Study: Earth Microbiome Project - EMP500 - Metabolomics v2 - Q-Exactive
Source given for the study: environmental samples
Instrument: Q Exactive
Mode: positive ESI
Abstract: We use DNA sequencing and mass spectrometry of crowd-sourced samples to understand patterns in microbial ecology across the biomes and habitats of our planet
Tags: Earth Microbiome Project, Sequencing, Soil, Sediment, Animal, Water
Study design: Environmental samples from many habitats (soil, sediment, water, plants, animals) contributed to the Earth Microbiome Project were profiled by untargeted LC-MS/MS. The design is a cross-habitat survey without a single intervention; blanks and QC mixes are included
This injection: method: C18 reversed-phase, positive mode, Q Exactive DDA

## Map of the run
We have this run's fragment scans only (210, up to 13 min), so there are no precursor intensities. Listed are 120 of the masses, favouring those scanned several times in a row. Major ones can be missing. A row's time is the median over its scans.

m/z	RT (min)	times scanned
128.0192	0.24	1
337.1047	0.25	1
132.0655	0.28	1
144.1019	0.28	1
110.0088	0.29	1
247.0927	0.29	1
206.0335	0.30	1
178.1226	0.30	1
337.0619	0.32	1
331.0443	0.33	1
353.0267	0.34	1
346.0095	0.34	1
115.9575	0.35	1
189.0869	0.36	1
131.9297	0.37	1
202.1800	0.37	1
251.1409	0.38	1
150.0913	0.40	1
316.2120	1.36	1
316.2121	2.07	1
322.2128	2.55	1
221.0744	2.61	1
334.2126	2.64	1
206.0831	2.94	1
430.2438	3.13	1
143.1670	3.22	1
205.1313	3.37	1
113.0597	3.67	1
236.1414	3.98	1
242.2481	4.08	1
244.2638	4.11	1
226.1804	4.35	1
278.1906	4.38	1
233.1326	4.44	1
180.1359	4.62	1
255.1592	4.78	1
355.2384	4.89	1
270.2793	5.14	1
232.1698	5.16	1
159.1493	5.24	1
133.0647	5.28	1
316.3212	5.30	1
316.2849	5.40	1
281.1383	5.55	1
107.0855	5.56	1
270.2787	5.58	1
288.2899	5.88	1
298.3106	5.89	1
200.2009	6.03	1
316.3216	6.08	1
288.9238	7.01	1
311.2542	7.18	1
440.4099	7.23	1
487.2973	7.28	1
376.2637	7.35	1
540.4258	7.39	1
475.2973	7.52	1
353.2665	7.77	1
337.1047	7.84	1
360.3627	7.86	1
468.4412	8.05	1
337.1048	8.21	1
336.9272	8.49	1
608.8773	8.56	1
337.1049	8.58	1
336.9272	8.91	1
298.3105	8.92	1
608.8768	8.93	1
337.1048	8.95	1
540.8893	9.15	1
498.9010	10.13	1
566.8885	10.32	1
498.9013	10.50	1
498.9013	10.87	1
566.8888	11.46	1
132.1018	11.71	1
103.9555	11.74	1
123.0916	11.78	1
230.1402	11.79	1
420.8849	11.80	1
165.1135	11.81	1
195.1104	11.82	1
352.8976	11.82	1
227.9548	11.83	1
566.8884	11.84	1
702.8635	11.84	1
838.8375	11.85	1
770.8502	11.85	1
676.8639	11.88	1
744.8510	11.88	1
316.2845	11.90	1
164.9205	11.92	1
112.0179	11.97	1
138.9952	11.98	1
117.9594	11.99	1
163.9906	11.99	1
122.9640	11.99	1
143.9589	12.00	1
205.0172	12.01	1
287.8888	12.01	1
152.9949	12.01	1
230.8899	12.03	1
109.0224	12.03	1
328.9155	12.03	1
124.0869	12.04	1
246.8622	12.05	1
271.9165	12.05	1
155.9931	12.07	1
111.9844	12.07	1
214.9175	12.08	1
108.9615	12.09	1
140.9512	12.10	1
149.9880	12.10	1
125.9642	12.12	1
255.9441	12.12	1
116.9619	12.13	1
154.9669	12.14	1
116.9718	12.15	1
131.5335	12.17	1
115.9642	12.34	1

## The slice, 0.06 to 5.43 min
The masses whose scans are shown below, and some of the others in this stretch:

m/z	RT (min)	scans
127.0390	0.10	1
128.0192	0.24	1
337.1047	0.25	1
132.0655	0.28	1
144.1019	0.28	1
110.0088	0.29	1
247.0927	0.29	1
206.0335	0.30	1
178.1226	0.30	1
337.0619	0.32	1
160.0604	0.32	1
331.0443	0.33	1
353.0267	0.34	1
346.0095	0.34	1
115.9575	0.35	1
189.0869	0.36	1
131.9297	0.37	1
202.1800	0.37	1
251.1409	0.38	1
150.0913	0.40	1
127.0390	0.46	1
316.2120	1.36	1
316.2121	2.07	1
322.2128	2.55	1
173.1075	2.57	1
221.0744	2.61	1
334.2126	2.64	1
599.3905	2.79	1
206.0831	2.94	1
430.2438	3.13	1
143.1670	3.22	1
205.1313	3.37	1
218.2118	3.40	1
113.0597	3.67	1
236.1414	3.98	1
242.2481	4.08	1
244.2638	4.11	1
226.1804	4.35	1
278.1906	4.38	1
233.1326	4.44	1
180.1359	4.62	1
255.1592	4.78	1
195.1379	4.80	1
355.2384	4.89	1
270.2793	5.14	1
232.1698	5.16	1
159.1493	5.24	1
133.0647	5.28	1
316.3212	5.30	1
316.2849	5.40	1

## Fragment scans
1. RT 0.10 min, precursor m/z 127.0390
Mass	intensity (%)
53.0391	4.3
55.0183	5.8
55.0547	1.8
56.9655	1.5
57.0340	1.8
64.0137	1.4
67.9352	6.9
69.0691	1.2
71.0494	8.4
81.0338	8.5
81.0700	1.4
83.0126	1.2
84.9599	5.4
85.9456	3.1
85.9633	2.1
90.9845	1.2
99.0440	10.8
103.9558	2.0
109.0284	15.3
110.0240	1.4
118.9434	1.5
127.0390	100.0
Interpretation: Ion formula C6H7O3+; adduct and structure open. Estimated probability 1.00. Class: Pyrans.
Peak formulas, by exact mass: 53.0391 C4H5+ (C2H2O3 lost); 55.0183 C3H3O+ (C3H4O2 lost); 55.0547 C4H7+ (C2O3 lost); 57.0340 C3H5O+ (C3H2O2 lost); 71.0494 C4H7O+ (C2O2 lost); 81.0338 C5H5O+ (CH2O2 lost); 83.0126 C4H3O2+ (C2H4O lost); 99.0440 C5H7O2+ (CO lost); 109.0284 C6H5O2+ (H2O lost); 127.0390 precursor

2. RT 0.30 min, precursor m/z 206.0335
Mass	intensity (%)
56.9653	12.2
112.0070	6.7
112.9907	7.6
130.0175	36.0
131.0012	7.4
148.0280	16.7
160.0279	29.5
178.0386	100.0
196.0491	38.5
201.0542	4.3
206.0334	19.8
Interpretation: Reads as calcium adduct ion (CaC5H12NO5+). Estimated probability 0.91.

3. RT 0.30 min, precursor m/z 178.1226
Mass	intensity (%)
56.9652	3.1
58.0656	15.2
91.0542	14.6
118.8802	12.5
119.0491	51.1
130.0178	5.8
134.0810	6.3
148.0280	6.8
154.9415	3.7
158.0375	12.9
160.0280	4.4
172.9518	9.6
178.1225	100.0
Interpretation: Ion C11H16NO+, likely [M+H]+ of C11H15NO; structure open. Estimated probability 0.99.
Peak formulas, by exact mass: 58.0656 C3H8N+; 91.0542 C7H7+ (C4H9NO lost); 119.0491 C8H7O+ (C3H9N lost); 178.1225 precursor

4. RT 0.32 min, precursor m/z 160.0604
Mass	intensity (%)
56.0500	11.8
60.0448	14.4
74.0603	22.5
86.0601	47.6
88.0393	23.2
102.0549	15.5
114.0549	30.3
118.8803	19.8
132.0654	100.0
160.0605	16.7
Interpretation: Ion formula C6H10NO4+; adduct and structure open. Estimated probability 1.00. Class: Carboxylic acids and derivatives.
Peak formulas, by exact mass: 56.0500 C3H6N+; 60.0448 C2H6NO+; 74.0603 C3H8NO+ (C3H2O3 lost); 86.0601 C4H8NO+ (C2H2O3 lost); 88.0393 C3H6NO2+ (C3H4O2 lost); 102.0549 C4H8NO2+ (C2H2O2 lost); 114.0549 C5H8NO2+ (CH2O2 lost); 132.0654 C5H10NO3+ (CO lost); 160.0605 precursor

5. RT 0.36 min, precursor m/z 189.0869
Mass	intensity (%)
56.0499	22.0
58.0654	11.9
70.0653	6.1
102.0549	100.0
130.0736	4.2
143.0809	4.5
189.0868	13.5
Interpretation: [M+H]+ of C7H12N2O4; best candidate, uncertain: 2-[3-(carboxymethyl)imidazolidin-1-yl]acetic acid, O=C(O)CN1CCN(CC(=O)O)C1. Estimated probability 0.63. Class: Carboxylic acids and derivatives.
Structure candidates for C7H12N2O4 [M+H]+, most likely first: 2-[3-(carboxymethyl)imidazolidin-1-yl]acetic acid, O=C(O)CN1CCN(CC(=O)O)C1, p=63%; other, p=37%
Peak formulas, by exact mass: 56.0499 C3H6N+; 58.0654 C3H8N+; 70.0653 C4H8N+; 102.0549 C4H8NO2+ (C3H5NO2 lost); 143.0809 C6H11N2O2+ (CH2O2 lost); 189.0868 precursor

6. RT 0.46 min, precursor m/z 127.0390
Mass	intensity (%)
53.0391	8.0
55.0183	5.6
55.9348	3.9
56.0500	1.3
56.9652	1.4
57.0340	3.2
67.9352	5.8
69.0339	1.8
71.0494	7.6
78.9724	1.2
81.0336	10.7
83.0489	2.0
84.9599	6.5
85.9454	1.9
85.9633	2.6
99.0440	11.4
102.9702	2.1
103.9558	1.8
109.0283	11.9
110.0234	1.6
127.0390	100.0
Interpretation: Ion formula C6H7O3+; adduct and structure open. Estimated probability 1.00.
Peak formulas, by exact mass: 53.0391 C4H5+ (C2H2O3 lost); 55.0183 C3H3O+ (C3H4O2 lost); 57.0340 C3H5O+ (C3H2O2 lost); 69.0339 C4H5O+ (C2H2O2 lost); 71.0494 C4H7O+ (C2O2 lost); 81.0336 C5H5O+ (CH2O2 lost); 83.0489 C5H7O+ (CO2 lost); 99.0440 C5H7O2+ (CO lost); 109.0283 C6H5O2+ (H2O lost); 127.0390 precursor

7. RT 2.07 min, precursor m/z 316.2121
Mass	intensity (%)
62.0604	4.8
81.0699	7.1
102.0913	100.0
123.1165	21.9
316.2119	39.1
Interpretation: Ion C16H30NO5+, likely [M+H]+ of C16H29NO5; structure open. Estimated probability 0.91. Class: Fatty Acyls.
Structure candidates for C16H29NO5 [M+H]+, most likely first: COC(=O)CCC(=O)OCCN1C(C)(C)CC(O)CC1(C)C, p=11%; CC1(C)CC(OC(=O)CCCC(=O)O)CC(C)(C)N1CCO (in silico), p=3%; COC(=O)CCC(=O)OC1CC(C)(C)N(CCO)C(C)(C)C1 (in silico), p=3%; other, p=83%
Peak formulas, by exact mass: 62.0604 C2H8NO+; 81.0699 C6H9+; 102.0913 C5H12NO+; 123.1165 C9H15+; 316.2119 precursor

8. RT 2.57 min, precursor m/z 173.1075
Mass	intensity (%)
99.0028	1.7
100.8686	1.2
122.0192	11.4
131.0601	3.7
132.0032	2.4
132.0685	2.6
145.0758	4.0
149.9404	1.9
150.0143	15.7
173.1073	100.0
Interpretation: Tentative composition C11H13N2+. A better scan would help confirm this.

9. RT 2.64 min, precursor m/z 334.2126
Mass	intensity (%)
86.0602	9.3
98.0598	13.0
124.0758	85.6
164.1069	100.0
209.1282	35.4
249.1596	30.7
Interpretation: Ion C18H28N3O3+, likely [M+H]+ of C18H27N3O3; structure open. Estimated probability 0.92.
Structure candidates for C18H27N3O3 [M+H]+, most likely first: O=C1CCCN1C=CCC(CCN1CCCC1=O)N1CCCC1=O (in silico), p=7%; O=C1CCCN1C1CC(N2CCCC2=O)CC(N2CCCC2=O)C1 (in silico), p=3%; other, p=90%
Peak formulas, by exact mass: 86.0602 C4H8NO+; 98.0598 C5H8NO+; 124.0758 C7H10NO+; 164.1069 C10H14NO+; 209.1282 C11H17N2O2+; 249.1596 C14H21N2O2+ (C4H7NO lost)

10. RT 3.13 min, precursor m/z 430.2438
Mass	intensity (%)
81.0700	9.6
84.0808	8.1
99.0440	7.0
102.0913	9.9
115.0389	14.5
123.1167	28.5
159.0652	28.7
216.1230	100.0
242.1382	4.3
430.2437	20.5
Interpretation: Ion formula C21H36NO8+; adduct and structure open. Estimated probability 0.99. Class: Carboxylic acids and derivatives.
Peak formulas, by exact mass: 81.0700 C6H9+; 84.0808 C5H10N+; 99.0440 C5H7O2+; 102.0913 C5H12NO+; 115.0389 C5H7O3+; 123.1167 C9H15+; 159.0652 C7H11O4+; 216.1230 C10H18NO4+; 242.1382 C12H20NO4+; 430.2437 precursor

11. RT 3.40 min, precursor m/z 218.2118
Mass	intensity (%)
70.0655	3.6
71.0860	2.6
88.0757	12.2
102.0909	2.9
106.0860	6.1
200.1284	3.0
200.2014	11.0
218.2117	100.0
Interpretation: Ion formula C12H28NO2+; adduct and structure open. Estimated probability 1.00.
Peak formulas, by exact mass: 71.0860 C5H11+; 200.2014 C12H26NO+ (H2O lost); 218.2117 precursor

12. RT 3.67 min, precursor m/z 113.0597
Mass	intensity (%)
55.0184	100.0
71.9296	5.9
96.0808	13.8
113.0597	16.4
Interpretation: Ion formula C6H9O2+; adduct and structure open. Estimated probability 0.99.
Peak formulas, by exact mass: 55.0184 C3H3O+ (C3H6O lost); 113.0597 precursor

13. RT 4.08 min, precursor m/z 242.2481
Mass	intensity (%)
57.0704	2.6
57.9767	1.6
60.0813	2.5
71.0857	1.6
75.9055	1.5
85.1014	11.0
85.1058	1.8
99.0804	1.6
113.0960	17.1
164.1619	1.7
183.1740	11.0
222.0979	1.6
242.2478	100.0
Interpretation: Ion formula C15H32NO+; adduct and structure open. Estimated probability 0.99.
Structure candidates for C15H32NO [M]+, most likely first: CCCCCCC(=O)CCCCC[N+](C)(C)C (in silico), p=11%; other, p=89%
Peak formulas, by exact mass: 57.0704 C4H9+; 60.0813 C3H10N+; 71.0857 C5H11+; 85.1014 C6H13+; 99.0804 C6H11O+; 113.0960 C7H13O+; 183.1740 C12H23O+ (C3H9N lost); 242.2478 precursor

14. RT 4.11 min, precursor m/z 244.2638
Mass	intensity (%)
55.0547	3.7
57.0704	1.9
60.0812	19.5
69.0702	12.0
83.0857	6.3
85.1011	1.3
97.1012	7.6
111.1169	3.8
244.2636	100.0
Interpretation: Ion formula C15H34NO+; adduct and structure open. Estimated probability 1.00.
Peak formulas, by exact mass: 55.0547 C4H7+; 57.0704 C4H9+; 60.0812 C3H10N+; 69.0702 C5H9+; 83.0857 C6H11+; 85.1011 C6H13+; 97.1012 C7H13+; 111.1169 C8H15+; 244.2636 precursor

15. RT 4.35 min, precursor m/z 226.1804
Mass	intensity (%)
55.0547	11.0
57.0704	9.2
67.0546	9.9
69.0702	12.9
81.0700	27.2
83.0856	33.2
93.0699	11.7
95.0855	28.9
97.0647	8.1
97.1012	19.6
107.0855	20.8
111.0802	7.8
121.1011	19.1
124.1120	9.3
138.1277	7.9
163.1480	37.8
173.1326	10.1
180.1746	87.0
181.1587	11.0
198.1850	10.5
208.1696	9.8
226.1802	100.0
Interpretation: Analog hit: FA 13:1;O2 | [M+H-H2O]+ | delta -0.9840 | +HN -O. Ion formula C13H24NO2+. Suggests O replaced by NH (such as acid to amide). The link is tentative.
Peak formulas, by exact mass: 55.0547 C4H7+; 57.0704 C4H9+; 67.0546 C5H7+; 69.0702 C5H9+; 81.0700 C6H9+; 83.0856 C6H11+; 93.0699 C7H9+; 95.0855 C7H11+; 97.0647 C6H9O+; 97.1012 C7H13+; 107.0855 C8H11+; 111.0802 C7H11O+; 121.1011 C9H13+; 124.1120 C8H14N+; 138.1277 C9H16N+ (C4H8O2 lost); 163.1480 C12H19+ (CH5NO2 lost); 180.1746 C12H22N+ (CH2O2 lost); 181.1587 C12H21O+ (CH3NO lost); 226.1802 precursor

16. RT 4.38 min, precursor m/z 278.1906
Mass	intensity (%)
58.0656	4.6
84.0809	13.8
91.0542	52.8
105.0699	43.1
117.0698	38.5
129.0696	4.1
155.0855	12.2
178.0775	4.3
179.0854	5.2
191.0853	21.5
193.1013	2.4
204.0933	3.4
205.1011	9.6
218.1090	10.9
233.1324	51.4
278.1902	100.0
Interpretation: C20H23N, seen as [M+H]+. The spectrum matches Amitriptyline, CN(C)CCC=C1c2ccccc2CCc2ccccc21 (MSI level 2).
Peak formulas, by exact mass: 58.0656 C3H8N+ dimethyliminium; 84.0809 C5H10N+; 91.0542 C7H7+ benzyl/tropylium; 105.0699 C8H9+; 117.0698 C9H9+; 129.0696 C10H9+; 155.0855 C12H11+; 179.0854 C14H11+ (C6H13N lost); 191.0853 C15H11+ (C5H13N lost); 193.1013 C15H13+ (C5H11N lost); 205.1011 C16H13+ (piece *C=C1c2ccccc2CCc2ccccc21); 218.1090 C17H14+•; 233.1324 C18H17+ (C2H7N lost); 278.1902 precursor

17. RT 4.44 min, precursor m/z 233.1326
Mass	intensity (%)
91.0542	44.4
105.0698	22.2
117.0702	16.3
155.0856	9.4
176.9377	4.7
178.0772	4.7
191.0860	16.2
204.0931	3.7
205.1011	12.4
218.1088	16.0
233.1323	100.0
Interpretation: Ion formula C18H17+; adduct and structure open. Estimated probability 1.00.
Peak formulas, by exact mass: 91.0542 C7H7+; 105.0698 C8H9+; 117.0702 C9H9+; 155.0856 C12H11+ (C6H6 lost); 178.0772 C14H10+•; 191.0860 C15H11+ (C3H6 lost); 205.1011 C16H13+ (C2H4 lost); 218.1088 C17H14+•; 233.1323 precursor

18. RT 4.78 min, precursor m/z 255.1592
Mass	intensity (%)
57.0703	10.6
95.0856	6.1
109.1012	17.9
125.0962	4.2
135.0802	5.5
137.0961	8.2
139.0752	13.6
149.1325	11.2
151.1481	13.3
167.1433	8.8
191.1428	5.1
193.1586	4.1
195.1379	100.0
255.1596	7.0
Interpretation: Ion C14H23O4+, likely [M+H]+ of C14H22O4; structure open. Estimated probability 0.91.
Peak formulas, by exact mass: 57.0703 C4H9+; 95.0856 C7H11+; 109.1012 C8H13+; 125.0962 C8H13O+; 135.0802 C9H11O+; 137.0961 C9H13O+; 139.0752 C8H11O2+; 149.1325 C11H17+; 151.1481 C11H19+; 167.1433 C11H19O+ (C3H4O3 lost); 191.1428 C13H19O+ (CH2O2 + H2O lost); 193.1586 C13H21O+ (CH2O3 lost); 195.1379 C12H19O2+ (C2H4O2 lost); 255.1596 precursor

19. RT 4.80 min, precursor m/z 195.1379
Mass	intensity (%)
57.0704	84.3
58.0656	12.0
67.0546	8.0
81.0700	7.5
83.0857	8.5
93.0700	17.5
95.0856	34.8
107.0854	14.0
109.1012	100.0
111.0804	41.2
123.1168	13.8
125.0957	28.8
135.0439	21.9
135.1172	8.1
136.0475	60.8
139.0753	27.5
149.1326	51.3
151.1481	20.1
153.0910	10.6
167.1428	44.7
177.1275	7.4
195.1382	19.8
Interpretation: Ion formula C12H19O2+; adduct and structure open. Estimated probability 1.00.
Peak formulas, by exact mass: 57.0704 C4H9+; 67.0546 C5H7+; 81.0700 C6H9+; 83.0857 C6H11+; 93.0700 C7H9+; 95.0856 C7H11+; 107.0854 C8H11+ (C4H8O2 lost); 109.1012 C8H13+ (C4H6O2 lost); 111.0804 C7H11O+ (C5H8O lost); 123.1168 C9H15+ (C3H4O2 lost); 125.0957 C8H13O+ (C4H6O lost); 135.1172 C10H15+ (C2H4O2 lost); 139.0753 C8H11O2+ (C4H8 lost); 149.1326 C11H17+ (CH2O2 lost); 151.1481 C11H19+ (CO2 lost); 153.0910 C9H13O2+ (C3H6 lost); 167.1428 C11H19O+ (CO lost); 177.1275 C12H17O+ (H2O lost); 195.1382 precursor

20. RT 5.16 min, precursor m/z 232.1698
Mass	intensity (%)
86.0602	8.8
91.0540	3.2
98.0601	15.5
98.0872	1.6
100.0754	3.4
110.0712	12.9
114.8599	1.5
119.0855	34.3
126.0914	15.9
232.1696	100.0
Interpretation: Ion formula C15H22NO+; adduct and structure open. Estimated probability 1.00.
Peak formulas, by exact mass: 86.0602 C4H8NO+; 91.0540 C7H7+; 98.0601 C5H8NO+; 100.0754 C5H10NO+; 119.0855 C9H11+; 126.0914 C7H12NO+; 232.1696 precursor

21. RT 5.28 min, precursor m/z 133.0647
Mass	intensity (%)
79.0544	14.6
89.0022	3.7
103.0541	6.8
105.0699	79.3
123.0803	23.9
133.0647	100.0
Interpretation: Ion formula C9H9O+; adduct and structure open. Estimated probability 1.00.
Peak formulas, by exact mass: 79.0544 C6H7+ (C3H2O lost); 103.0541 C8H7+ (CH2O lost); 105.0699 C8H9+ (CO lost); 133.0647 precursor

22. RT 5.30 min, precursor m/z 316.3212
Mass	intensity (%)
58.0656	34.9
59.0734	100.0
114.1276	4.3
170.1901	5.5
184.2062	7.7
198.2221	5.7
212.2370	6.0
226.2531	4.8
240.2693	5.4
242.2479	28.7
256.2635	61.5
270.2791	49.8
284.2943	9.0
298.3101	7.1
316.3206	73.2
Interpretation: Ion formula C19H42NO2+; adduct and structure open. Estimated probability 0.99.
Peak formulas, by exact mass: 58.0656 C3H8N+; 114.1276 C7H16N+; 170.1901 C11H24N+; 184.2062 C12H26N+; 198.2221 C13H28N+; 212.2370 C14H30N+; 226.2531 C15H32N+ (C4H10O2 lost); 240.2693 C16H34N+ (C3H8O2 lost); 242.2479 C15H32NO+ (C4H10O lost); 256.2635 C16H34NO+ (C3H8O lost); 270.2791 C17H36NO+ (C2H6O lost); 284.2943 C18H38NO+ (CH4O lost); 298.3101 C19H40NO+ (H2O lost); 316.3206 precursor

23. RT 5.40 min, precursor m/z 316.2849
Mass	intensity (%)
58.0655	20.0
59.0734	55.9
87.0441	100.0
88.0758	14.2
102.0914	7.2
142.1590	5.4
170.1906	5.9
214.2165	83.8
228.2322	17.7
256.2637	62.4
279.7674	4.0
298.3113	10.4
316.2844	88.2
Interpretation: Tentative composition C18H38NO3+. Estimated probability 0.84.
Peak formulas, by exact mass: 58.0655 C3H8N+; 87.0441 C4H7O2+; 88.0758 C4H10NO+; 102.0914 C5H12NO+; 142.1590 C9H20N+; 170.1906 C11H24N+; 214.2165 C13H28NO+; 228.2322 C14H30NO+ (C4H8O2 lost); 256.2637 C16H34NO+ (C2H4O2 lost); 316.2844 precursor

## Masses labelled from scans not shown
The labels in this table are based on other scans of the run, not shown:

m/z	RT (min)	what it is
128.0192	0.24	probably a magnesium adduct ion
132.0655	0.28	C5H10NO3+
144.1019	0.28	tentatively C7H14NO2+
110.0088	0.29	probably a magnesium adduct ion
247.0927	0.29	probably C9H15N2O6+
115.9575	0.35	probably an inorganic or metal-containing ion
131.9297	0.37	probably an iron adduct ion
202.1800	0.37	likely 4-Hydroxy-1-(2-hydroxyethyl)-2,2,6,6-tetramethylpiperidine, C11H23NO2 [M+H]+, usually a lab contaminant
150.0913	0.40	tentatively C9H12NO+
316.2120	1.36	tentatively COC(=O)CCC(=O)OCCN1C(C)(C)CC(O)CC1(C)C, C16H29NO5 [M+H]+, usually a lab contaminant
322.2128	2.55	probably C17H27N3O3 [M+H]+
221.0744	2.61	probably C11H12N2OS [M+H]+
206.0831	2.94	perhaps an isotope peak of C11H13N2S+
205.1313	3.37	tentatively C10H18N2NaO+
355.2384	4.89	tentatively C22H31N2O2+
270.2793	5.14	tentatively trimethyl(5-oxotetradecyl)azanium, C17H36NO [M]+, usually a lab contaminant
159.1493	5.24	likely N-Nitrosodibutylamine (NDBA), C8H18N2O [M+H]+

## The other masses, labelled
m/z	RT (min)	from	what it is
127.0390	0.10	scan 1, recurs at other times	C6H7O3+ (perhaps background, or a peak's tail)
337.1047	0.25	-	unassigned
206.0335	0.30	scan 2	probably a calcium adduct ion
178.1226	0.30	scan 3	probably C11H15NO [M+H]+
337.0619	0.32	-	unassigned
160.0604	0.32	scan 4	C6H10NO4+
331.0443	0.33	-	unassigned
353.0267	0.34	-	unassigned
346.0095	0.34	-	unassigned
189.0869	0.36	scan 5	tentatively 2-[3-(carboxymethyl)imidazolidin-1-yl]acetic acid, C7H12N2O4 [M+H]+
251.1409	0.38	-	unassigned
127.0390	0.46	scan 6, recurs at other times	C6H7O3+ (perhaps background, or a peak's tail)
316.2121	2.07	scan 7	probably C16H29NO5 [M+H]+
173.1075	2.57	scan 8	tentatively C11H13N2+
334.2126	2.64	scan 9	probably C18H27N3O3 [M+H]+
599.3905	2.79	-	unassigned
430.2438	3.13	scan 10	C21H36NO8+
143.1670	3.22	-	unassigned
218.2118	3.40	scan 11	C12H28NO2+
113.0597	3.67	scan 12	C6H9O2+
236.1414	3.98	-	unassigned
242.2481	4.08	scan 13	C15H32NO+
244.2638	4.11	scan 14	C15H34NO+
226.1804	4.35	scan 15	C13H24NO2+
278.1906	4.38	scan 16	putatively Amitriptyline, C20H23N [M+H]+
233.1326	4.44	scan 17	C18H17+
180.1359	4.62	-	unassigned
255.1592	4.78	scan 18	probably C14H22O4 [M+H]+
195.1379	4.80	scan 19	C12H19O2+
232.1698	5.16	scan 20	C15H22NO+
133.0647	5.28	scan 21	C9H9O+
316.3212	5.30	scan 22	C19H42NO2+
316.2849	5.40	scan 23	tentatively C18H38NO3+